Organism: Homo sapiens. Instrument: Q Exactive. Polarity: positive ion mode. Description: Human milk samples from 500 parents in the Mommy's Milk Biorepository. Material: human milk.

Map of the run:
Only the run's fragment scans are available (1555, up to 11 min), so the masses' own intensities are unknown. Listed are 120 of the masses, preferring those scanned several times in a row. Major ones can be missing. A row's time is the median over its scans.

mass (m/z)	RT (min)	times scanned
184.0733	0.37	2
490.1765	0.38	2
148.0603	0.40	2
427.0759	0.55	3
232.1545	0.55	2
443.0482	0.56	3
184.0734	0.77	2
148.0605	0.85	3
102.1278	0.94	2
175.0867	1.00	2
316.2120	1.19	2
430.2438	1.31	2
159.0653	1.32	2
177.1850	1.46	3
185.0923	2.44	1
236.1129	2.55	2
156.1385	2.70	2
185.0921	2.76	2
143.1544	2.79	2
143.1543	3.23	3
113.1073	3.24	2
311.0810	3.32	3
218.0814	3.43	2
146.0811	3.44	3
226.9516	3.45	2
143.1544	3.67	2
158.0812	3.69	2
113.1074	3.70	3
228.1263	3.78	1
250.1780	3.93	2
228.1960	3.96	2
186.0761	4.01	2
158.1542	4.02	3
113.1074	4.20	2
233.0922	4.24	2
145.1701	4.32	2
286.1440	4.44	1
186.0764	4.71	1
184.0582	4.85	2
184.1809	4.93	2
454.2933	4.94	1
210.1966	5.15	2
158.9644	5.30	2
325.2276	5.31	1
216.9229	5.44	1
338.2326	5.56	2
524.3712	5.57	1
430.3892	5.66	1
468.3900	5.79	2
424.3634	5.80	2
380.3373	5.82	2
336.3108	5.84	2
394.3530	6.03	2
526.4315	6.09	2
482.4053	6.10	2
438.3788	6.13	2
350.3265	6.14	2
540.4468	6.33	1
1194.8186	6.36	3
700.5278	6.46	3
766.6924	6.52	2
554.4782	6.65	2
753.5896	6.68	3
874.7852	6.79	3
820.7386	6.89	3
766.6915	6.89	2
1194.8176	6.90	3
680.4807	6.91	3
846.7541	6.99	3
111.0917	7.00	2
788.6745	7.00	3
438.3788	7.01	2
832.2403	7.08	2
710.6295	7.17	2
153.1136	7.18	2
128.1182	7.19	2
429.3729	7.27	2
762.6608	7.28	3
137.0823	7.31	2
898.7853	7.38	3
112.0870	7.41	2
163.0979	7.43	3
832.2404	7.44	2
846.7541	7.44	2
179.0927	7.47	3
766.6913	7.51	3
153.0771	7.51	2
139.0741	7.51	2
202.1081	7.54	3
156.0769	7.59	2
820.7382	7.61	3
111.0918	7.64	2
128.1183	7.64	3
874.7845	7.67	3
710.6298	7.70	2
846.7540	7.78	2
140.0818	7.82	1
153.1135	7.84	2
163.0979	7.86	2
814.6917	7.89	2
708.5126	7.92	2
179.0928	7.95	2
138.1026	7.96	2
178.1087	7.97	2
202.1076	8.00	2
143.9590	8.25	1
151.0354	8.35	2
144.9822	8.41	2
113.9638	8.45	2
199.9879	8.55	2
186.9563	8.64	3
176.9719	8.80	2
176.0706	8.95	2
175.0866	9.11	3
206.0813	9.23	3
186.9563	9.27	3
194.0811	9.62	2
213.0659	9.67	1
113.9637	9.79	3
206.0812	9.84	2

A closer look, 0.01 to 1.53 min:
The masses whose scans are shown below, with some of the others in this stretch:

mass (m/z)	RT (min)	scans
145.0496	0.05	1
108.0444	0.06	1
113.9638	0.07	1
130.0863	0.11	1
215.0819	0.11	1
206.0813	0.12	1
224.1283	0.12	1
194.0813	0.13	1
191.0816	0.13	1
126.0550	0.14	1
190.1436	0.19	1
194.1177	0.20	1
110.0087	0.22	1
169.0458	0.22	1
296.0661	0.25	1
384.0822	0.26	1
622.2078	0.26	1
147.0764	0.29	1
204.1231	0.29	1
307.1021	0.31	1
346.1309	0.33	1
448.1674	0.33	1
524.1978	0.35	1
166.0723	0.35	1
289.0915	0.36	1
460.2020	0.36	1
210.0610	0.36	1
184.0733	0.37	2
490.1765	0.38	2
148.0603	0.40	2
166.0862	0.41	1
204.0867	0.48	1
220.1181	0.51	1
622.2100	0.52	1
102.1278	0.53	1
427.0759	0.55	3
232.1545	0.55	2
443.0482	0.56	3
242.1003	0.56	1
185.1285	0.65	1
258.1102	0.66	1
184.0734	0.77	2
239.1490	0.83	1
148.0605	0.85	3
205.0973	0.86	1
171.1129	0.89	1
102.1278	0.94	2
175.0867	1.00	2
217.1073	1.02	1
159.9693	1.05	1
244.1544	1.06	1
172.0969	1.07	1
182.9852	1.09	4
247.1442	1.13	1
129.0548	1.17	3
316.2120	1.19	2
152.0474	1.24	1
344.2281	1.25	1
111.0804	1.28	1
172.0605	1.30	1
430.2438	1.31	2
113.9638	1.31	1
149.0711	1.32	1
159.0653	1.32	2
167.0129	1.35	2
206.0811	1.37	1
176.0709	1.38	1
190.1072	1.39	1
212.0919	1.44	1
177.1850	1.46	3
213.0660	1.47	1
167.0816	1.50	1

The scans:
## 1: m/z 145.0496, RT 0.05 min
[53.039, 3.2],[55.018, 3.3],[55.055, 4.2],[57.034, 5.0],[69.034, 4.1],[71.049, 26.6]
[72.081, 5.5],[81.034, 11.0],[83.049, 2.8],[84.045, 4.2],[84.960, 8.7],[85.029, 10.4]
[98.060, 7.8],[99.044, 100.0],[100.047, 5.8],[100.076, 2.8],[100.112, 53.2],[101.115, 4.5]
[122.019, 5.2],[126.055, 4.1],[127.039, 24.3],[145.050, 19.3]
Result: Ion formula C6H9O4+; adduct and structure open.
Peaks:
- 55.055 C4H7+
- 57.034 C3H5O+
- 69.034 C4H5O+
- 71.049 C4H7O+
- 81.034 C5H5O+
- 85.029 C4H5O2+
- 99.044 C5H7O2+
- 127.039 C6H7O3+
- 145.050 precursor

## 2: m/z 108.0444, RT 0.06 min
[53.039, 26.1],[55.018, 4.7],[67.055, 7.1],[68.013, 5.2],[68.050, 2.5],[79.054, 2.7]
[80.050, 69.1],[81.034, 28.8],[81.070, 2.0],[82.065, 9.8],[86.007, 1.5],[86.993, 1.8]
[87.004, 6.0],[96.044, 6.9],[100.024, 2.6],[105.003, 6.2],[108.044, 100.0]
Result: Ion formula C6H6NO+; adduct and structure open.
Peaks:
- 53.039 C4H5+
- 55.018 C3H3O+
- 68.013 C3H2NO+
- 80.050 C5H6N+
- 81.034 C5H5O+
- 108.044 precursor
Possible structures (probability):
- 3-amino-4-hydroxycyclohexa-2,5-dien-1-one, NC1=CC(=O)C=CC1O as [M+H-H2O]+, p=0.18
- Pyridine-3-carbaldehyde, O=Cc1cccnc1 as [M+H]+, p=0.05
- none of these, p=0.77

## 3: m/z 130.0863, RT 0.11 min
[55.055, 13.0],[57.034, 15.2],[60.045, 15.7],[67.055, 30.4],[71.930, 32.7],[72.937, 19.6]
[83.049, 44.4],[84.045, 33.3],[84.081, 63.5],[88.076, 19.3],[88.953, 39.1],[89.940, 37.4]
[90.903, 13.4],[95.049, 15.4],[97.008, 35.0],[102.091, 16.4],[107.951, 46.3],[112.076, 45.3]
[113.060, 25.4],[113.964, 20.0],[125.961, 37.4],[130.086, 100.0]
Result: Ion formula C6H12NO2+; adduct and structure open.
Peaks:
- 55.055 C4H7+
- 57.034 C3H5O+
- 60.045 C2H6NO+
- 67.055 C5H7+
- 83.049 C5H7O+
- 84.045 C4H6NO+
- 84.081 C5H10N+
- 88.076 C4H10NO+
- 95.049 C6H7O+
- 102.091 C5H12NO+
- 112.076 C6H10NO+
- 113.060 C6H9O2+
- 130.086 precursor
Possible structures (probability):
- Afegostat, OCC1CNCC(O)C1O as [M+H-H2O]+, p=0.26
- Nipecotic acid, O=C(O)C1CCCNC1 as [M+H]+, p=0.19
- 3-amino-2,2-dimethylcyclopropane-1-carboxylic acid, CC1(C)C(N)C1C(=O)O as [M+H]+, p=0.07
- none of these, p=0.48

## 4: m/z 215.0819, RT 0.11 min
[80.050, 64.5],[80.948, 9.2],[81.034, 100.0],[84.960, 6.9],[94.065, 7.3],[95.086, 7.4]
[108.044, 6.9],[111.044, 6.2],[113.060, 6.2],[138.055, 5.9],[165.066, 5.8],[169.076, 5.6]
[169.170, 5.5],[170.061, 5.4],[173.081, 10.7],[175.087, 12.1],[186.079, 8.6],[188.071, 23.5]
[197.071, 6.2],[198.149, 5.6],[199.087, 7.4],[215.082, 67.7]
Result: Ion formula C12H11N2O2+; adduct and structure open.
Peaks:
- 80.050 C5H6N+
- 81.034 C5H5O+
- 94.065 C6H8N+
- 108.044 C6H6NO+
- 111.044 C6H7O2+
- 138.055 C7H8NO2+
- 165.066 C8H9N2O2+
- 169.076 C11H9N2+
- 170.061 C11H8NO+
- 188.071 C11H10NO2+
- 197.071 C12H9N2O+
- 215.082 precursor

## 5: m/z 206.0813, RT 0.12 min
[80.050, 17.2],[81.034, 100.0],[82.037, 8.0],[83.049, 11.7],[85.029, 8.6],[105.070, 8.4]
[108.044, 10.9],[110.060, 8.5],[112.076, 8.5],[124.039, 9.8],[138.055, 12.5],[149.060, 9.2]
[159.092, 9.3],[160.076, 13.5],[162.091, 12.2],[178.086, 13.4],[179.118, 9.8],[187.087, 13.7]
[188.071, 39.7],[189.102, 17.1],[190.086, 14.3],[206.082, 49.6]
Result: Ion formula C11H12NO3+; adduct and structure open.
Peaks:
- 80.050 C5H6N+
- 81.034 C5H5O+
- 83.049 C5H7O+
- 85.029 C4H5O2+
- 105.070 C8H9+
- 108.044 C6H6NO+
- 110.060 C6H8NO+
- 124.039 C6H6NO2+
- 138.055 C7H8NO2+
- 149.060 C9H9O2+
- 160.076 C10H10NO+
- 162.091 C10H12NO+
- 178.086 C10H12NO2+
- 188.071 C11H10NO2+
- 206.082 precursor

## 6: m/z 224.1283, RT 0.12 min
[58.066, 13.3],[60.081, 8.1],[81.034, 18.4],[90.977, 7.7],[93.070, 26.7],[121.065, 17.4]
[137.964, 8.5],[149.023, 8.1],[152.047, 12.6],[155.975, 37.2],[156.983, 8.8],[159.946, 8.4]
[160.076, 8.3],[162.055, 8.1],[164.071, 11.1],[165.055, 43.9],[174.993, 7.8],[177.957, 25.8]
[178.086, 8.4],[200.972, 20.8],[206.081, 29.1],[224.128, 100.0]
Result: Ion formula C12H18NO3+; adduct and structure open.
Peaks:
- 58.066 C3H8N+
- 60.081 C3H10N+
- 81.034 C5H5O+
- 93.070 C7H9+
- 121.065 C8H9O+
- 152.047 C8H8O3+•
- 160.076 C10H10NO+
- 162.055 C9H8NO2+
- 164.071 C9H10NO2+
- 165.055 C9H9O3+
- 178.086 C10H12NO2+
- 224.128 precursor

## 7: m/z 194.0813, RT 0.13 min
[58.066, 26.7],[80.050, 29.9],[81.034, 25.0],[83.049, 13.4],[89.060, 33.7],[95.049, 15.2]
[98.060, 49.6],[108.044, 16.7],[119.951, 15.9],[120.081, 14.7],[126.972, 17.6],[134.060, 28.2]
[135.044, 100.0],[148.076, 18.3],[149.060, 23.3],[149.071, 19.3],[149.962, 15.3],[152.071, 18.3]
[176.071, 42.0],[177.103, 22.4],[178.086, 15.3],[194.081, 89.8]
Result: Ion formula C10H12NO3+; adduct and structure open.
Peaks:
- 58.066 C3H8N+
- 80.050 C5H6N+
- 81.034 C5H5O+
- 83.049 C5H7O+
- 89.060 C4H9O2+
- 95.049 C6H7O+
- 98.060 C5H8NO+
- 108.044 C6H6NO+
- 120.081 C8H10N+
- 134.060 C8H8NO+
- 135.044 C8H7O2+
- 148.076 C9H10NO+
- 149.060 C9H9O2+
- 152.071 C8H10NO2+
- 176.071 C10H10NO2+
- 194.081 precursor

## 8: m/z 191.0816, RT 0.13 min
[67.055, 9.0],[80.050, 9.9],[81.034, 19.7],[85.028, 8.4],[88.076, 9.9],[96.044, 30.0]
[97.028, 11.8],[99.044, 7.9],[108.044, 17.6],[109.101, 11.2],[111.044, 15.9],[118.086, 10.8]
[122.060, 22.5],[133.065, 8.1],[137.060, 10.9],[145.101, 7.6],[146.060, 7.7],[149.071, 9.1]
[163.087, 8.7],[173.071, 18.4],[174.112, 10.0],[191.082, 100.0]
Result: Ion formula C10H11N2O2+; adduct and structure open.
Peaks:
- 67.055 C5H7+
- 80.050 C5H6N+
- 81.034 C5H5O+
- 85.028 C4H5O2+
- 96.044 C5H6NO+
- 97.028 C5H5O2+
- 99.044 C5H7O2+
- 108.044 C6H6NO+
- 111.044 C6H7O2+
- 122.060 C7H8NO+
- 133.065 C9H9O+
- 137.060 C8H9O2+
- 146.060 C9H8NO+
- 149.071 C8H9N2O+
- 163.087 C9H11N2O+
- 173.071 C10H9N2O+
- 191.082 precursor

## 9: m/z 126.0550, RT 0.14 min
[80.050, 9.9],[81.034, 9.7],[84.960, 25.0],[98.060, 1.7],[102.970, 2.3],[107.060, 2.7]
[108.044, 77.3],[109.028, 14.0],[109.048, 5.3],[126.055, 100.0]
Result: Ion C6H8NO2+, likely [M+H]+ of C6H7NO2; structure open. Likely class: Phenols.
Peaks:
- 80.050 C5H6N+
- 81.034 C5H5O+
- 108.044 C6H6NO+
- 109.028 C6H5O2+
- 126.055 precursor
Possible structures for C6H7NO2 [M+H]+ (probability):
- 4-aminobenzene-1,3-diol, Nc1ccc(O)cc1O, p=0.06
- 4-Aminocatechol, Nc1ccc(O)c(O)c1, p=0.06
- 3-aminobenzene-1,2-diol, Nc1cccc(O)c1O, p=0.06
- 2-aminobenzene-1,3-diol, Nc1c(O)cccc1O, p=0.05
- aminohydroquinone, Nc1cc(O)ccc1O, p=0.04
- none of these, p=0.73

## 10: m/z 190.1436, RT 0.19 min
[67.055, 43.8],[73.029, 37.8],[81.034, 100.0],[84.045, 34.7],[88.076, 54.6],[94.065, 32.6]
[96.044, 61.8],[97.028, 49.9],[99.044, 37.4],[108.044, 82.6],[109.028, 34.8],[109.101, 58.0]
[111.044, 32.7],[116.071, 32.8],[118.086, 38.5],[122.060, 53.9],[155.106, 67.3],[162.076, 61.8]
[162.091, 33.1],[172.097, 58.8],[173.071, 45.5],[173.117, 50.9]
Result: Ion formula C9H20NO3+; adduct and structure open.
Peaks:
- 67.055 C5H7+
- 73.029 C3H5O2+
- 81.034 C5H5O+
- 97.028 C5H5O2+
- 99.044 C5H7O2+
- 109.101 C8H13+
- 155.106 C9H15O2+
- 173.117 C9H17O3+

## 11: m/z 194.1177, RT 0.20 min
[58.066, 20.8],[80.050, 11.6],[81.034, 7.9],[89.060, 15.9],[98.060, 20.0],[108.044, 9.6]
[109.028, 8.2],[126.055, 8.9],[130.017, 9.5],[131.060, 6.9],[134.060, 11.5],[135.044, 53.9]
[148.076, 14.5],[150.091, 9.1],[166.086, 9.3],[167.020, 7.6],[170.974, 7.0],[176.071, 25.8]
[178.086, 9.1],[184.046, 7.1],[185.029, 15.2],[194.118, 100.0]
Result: Ion formula C11H16NO2+; adduct and structure open.
Peaks:
- 58.066 C3H8N+
- 80.050 C5H6N+
- 81.034 C5H5O+
- 98.060 C5H8NO+
- 108.044 C6H6NO+
- 109.028 C6H5O2+
- 126.055 C6H8NO2+
- 134.060 C8H8NO+
- 135.044 C8H7O2+
- 148.076 C9H10NO+
- 150.091 C9H12NO+
- 166.086 C9H12NO2+
- 178.086 C10H12NO2+
- 194.118 precursor
Possible structures for C11H16NO2 [M]+ (probability):
- (3-carboxyphenyl)methyl-trimethylazanium, C[N+](C)(C)Cc1cccc(C(=O)O)c1, p=0.08
- (4-carboxyphenyl)methyl-trimethylazanium, C[N+](C)(C)Cc1ccc(C(=O)O)cc1, p=0.04
- none of these, p=0.88

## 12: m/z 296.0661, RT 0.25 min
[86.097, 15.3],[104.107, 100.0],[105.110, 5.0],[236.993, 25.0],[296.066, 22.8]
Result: [M+K]+ of C8H20NO6P: Glycero-3-phosphocholine, C[N+](C)(C)CCOP(=O)([O-])OCC(O)CO. Likely class: Glycerophospholipids.
Peaks:
- 86.097 C5H12N+
- 104.107 C5H14NO+ choline
- 236.993 C5H11KO6P+ (piece *CCOP(=O)([O-])OCC(O)CO)
- 296.066 precursor
Possible structures for C8H20NO6P [M+K]+ (probability):
- Glycero-3-phosphocholine, C[N+](C)(C)CCOP(=O)([O-])OCC(O)CO, p=0.95
- none of these, p=0.05

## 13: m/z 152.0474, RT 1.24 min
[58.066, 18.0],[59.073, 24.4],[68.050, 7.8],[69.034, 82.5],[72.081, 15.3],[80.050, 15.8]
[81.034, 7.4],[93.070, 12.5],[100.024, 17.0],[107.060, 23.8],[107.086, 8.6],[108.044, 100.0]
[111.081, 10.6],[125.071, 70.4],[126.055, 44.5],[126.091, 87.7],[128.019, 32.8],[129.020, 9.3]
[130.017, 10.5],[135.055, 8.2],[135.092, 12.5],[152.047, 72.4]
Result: Best ion formula, uncertain: C6H11KNO+. Another ion of the same compound would help confirm this. Some main peaks are unassigned, so the spectrum may be mixed.

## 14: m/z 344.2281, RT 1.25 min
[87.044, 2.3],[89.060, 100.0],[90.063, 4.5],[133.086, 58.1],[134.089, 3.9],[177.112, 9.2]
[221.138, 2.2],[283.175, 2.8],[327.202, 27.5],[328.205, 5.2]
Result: [M+NH4]+ of C14H30O8; best candidate, uncertain: heptaethylene glycol, OCCOCCOCCOCCOCCOCCOCCO. Likely class: Organooxygen compounds.
Peaks:
- 89.060 C4H9O2+
- 133.086 C6H13O3+
- 177.112 C8H17O4+
- 327.202 C14H31O8+
Possible structures for C14H30O8 [M+NH4]+ (probability):
- heptaethylene glycol, OCCOCCOCCOCCOCCOCCOCCO, p=0.61
- none of these, p=0.39

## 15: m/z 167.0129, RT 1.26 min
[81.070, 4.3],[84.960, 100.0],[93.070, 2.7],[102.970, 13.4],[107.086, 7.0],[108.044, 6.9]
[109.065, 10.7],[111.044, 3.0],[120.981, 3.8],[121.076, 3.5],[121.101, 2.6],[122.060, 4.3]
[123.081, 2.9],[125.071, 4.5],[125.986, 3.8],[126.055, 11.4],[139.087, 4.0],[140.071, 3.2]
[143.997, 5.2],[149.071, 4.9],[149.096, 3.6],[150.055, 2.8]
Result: Reads as calcium adduct ion (CaC5H7N2O2+).

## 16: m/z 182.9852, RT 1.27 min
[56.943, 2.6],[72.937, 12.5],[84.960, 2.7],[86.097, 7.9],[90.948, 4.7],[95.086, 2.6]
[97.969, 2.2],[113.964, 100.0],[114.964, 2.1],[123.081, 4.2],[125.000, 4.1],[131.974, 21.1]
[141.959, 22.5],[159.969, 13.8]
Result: Reads as inorganic or metal-containing ion.

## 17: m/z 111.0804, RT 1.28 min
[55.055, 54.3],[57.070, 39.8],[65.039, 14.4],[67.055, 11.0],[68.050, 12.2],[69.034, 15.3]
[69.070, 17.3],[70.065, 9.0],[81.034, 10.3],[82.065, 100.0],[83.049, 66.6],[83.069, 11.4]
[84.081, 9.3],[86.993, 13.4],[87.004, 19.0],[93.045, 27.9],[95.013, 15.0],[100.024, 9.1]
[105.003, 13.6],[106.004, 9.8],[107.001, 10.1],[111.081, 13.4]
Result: Ion C7H11O+, likely [M+H]+ of C7H10O; structure open.
Peaks:
- 55.055 C4H7+
- 57.070 C4H9+
- 65.039 C5H5+
- 67.055 C5H7+
- 69.034 C4H5O+
- 69.070 C5H9+
- 81.034 C5H5O+
- 83.049 C5H7O+
- 111.081 precursor

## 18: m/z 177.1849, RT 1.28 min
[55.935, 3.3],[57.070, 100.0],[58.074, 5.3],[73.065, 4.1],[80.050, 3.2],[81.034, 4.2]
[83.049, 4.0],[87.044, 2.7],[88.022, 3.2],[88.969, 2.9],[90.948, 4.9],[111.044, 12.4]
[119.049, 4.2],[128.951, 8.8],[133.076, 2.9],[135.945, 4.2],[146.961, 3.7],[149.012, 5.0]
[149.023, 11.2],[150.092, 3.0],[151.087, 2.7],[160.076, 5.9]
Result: Best ion formula, uncertain: C10H25O2+.
Peaks:
- 57.070 C4H9+
- 73.065 C4H9O+

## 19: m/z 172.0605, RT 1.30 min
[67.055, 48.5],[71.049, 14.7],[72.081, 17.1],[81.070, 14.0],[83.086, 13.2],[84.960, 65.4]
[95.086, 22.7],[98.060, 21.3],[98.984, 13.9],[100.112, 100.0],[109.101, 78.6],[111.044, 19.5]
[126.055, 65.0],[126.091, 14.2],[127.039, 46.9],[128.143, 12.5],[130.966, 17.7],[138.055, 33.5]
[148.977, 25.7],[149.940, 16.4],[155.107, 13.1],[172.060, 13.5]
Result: Ion formula C7H10NO4+; adduct and structure open. A better scan would help confirm this. Some main peaks are unassigned, so the spectrum may be mixed.

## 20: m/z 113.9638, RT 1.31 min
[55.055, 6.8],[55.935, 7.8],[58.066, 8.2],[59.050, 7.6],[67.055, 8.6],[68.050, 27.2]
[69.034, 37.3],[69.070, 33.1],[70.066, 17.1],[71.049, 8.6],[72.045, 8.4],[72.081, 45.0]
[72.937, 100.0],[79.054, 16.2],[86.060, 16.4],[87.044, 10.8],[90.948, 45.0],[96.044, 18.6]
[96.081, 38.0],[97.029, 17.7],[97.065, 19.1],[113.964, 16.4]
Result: Reads as iron adduct ion (FeC2H4NO+). A better scan would help confirm this.

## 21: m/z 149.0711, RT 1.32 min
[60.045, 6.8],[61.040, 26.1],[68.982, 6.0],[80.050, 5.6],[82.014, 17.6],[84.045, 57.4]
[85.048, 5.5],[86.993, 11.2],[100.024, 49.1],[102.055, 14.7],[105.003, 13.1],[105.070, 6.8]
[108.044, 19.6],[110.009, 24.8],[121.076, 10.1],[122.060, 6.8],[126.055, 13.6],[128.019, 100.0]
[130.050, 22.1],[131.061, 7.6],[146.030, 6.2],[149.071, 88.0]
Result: Ion formula C8H9N2O+; adduct and structure open. A better scan would help confirm this. Some main peaks are unassigned, so the spectrum may be mixed.

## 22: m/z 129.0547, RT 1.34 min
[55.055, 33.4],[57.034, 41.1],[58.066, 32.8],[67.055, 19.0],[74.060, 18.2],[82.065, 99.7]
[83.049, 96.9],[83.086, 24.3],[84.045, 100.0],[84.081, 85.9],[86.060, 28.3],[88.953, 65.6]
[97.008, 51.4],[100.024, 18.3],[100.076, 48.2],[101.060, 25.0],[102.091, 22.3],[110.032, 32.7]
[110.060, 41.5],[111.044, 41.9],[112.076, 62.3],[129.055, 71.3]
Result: Losses from the precursor: H2O to 111.044, CO to 101.060, CH2O2 to 83.049, C2H2O3 to 55.055. Fragments with one fitting formula: 111.044 C6H7O2+, 101.060 C5H9O2+, 84.045 C4H6NO+, 83.049 C5H7O+, 67.055 C5H7+, 57.034 C3H5O+. Often a marker: 84.045 (glutamate or glutamine fragment); isomers are possible. No confident formula. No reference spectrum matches.

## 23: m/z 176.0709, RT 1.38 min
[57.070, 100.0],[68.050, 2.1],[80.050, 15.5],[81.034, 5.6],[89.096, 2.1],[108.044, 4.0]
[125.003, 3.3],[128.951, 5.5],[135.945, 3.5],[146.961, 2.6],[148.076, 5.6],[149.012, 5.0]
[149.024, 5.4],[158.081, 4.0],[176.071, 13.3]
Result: Best ion formula, uncertain: C10H10NO2+. Possibly formed in the source.

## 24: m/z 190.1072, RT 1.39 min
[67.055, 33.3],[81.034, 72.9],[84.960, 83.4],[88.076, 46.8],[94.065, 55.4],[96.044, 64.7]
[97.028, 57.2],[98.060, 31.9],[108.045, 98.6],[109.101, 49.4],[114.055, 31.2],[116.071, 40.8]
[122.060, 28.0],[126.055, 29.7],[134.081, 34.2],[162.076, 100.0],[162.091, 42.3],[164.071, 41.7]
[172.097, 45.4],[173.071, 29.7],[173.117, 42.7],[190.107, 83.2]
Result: Losses from the precursor: H2O to 172.097, C2H4 to 162.076. Fragments with one fitting formula: 172.097 C8H14NO3+, 162.076 C6H12NO4+, 134.081 C5H12NO3+, 116.071 C5H10NO2+, 114.055 C5H8NO2+, 98.060 C5H8NO+, 88.076 C4H10NO+, 67.055 C5H7+. No confident formula. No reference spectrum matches.

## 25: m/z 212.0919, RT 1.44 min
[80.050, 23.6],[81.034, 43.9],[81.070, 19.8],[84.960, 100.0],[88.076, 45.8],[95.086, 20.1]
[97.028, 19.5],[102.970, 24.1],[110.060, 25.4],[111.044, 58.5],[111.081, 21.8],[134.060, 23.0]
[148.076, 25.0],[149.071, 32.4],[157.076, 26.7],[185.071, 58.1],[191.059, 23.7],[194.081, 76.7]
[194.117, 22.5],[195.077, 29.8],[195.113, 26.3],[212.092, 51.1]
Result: Ion formula C10H14NO4+; adduct and structure open.
Peaks:
- 80.050 C5H6N+
- 81.034 C5H5O+
- 81.070 C6H9+
- 88.076 C4H10NO+
- 95.086 C7H11+
- 97.028 C5H5O2+
- 110.060 C6H8NO+
- 111.044 C6H7O2+
- 111.081 C7H11O+
- 134.060 C8H8NO+
- 148.076 C9H10NO+
- 194.081 C10H12NO3+
- 212.092 precursor

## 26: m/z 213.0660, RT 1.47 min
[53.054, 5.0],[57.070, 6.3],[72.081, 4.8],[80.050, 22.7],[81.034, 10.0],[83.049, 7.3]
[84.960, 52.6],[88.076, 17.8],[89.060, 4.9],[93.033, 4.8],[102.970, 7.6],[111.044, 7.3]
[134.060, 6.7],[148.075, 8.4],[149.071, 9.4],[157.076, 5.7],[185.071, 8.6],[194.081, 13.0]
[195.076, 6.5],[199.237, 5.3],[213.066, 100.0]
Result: Ion formula C12H9N2O2+; adduct and structure open. A better scan would help confirm this.

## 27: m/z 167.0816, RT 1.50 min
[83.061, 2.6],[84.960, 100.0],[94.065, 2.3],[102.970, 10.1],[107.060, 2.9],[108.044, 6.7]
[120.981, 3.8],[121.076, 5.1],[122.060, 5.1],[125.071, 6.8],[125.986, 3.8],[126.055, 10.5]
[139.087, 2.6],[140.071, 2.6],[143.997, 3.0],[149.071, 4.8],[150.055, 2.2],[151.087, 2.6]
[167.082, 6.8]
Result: Ion C8H11N2O2+, likely [M+H]+ of C8H10N2O2; structure open. Some main peaks are unassigned, so the spectrum may be mixed.

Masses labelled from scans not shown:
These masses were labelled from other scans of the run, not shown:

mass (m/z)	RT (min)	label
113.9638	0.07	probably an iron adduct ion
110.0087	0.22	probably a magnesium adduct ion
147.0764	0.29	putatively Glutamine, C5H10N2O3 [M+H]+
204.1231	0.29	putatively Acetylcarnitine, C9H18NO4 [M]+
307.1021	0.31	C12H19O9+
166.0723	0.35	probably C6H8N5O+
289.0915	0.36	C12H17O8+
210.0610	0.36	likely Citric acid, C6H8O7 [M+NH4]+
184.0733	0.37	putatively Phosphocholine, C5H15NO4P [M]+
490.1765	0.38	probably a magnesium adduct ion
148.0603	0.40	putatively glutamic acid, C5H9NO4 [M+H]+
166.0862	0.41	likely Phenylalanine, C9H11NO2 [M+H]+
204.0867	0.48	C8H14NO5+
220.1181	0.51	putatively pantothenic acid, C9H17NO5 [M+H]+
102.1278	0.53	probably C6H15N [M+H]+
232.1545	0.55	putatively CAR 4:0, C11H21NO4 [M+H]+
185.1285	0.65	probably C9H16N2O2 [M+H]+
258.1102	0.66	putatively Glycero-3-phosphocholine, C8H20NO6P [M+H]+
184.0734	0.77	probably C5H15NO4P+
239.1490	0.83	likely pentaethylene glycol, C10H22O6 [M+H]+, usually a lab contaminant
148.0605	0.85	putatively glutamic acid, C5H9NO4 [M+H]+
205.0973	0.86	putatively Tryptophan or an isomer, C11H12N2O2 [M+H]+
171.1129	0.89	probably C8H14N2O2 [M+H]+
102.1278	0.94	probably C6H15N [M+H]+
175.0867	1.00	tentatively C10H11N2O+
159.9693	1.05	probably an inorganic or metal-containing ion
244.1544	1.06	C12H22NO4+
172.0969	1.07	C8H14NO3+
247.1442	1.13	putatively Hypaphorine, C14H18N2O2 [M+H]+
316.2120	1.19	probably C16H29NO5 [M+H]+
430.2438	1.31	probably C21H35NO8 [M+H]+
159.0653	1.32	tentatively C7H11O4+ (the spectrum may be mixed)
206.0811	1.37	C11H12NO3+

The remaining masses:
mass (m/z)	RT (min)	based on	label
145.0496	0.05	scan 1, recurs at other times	C6H9O4+ (perhaps background, or a peak's tail)
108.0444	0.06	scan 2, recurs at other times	C6H6NO+ (perhaps background, or a peak's tail)
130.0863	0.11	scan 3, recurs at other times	C6H12NO2+ (perhaps background, or a peak's tail)
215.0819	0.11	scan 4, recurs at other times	C12H11N2O2+ (perhaps background, or a peak's tail)
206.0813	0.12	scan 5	C11H12NO3+
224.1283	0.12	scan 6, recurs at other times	C12H18NO3+ (perhaps background, or a peak's tail)
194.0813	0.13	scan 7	C10H12NO3+
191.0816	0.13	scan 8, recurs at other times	C10H11N2O2+ (perhaps background, or a peak's tail)
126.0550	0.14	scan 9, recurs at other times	probably C6H7NO2 [M+H]+ (perhaps background, or a peak's tail)
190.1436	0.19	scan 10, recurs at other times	C9H20NO3+ (perhaps background, or a peak's tail)
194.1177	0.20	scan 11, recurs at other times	C11H16NO2+ (perhaps background, or a peak's tail)
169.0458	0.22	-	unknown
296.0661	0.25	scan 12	Glycero-3-phosphocholine, C8H20NO6P [M+K]+
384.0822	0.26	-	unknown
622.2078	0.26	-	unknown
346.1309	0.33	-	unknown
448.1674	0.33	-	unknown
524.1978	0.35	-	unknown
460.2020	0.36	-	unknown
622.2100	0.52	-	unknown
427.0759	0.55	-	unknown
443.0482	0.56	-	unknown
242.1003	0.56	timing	probably [M+Na]+ of the molecule that gives 220.1181 (putatively pantothenic acid)
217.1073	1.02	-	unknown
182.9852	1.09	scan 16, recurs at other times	probably an inorganic or metal-containing ion (perhaps background, or a peak's tail)
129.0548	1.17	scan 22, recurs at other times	unknown (perhaps background, or a peak's tail)
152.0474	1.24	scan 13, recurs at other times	tentatively C6H11KNO+ (the spectrum may be mixed) (perhaps background, or a peak's tail)
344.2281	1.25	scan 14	tentatively heptaethylene glycol, C14H30O8 [M+NH4]+, usually a lab contaminant
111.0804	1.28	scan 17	probably C7H10O [M+H]+
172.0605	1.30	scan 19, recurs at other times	probably C7H10NO4+ (the spectrum may be mixed) (perhaps background, or a peak's tail)
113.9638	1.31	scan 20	probably an iron adduct ion
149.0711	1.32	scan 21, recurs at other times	probably C8H9N2O+ (the spectrum may be mixed) (perhaps background, or a peak's tail)
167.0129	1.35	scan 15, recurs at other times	probably a calcium adduct ion (perhaps background, or a peak's tail)
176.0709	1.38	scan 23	tentatively C10H10NO2+
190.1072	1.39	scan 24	unknown
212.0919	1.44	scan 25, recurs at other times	C10H14NO4+ (perhaps background, or a peak's tail)
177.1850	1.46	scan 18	tentatively C10H25O2+
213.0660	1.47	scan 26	probably C12H9N2O2+
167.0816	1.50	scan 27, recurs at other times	probably C8H10N2O2 [M+H]+ (the spectrum may be mixed) (perhaps background, or a peak's tail)

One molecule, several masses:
- At 0.51 min, 2 masses probably come from one molecule, putatively pantothenic acid (C9H17NO5): 220.1181 [M+H]+ and 242.1003 [M+Na]+.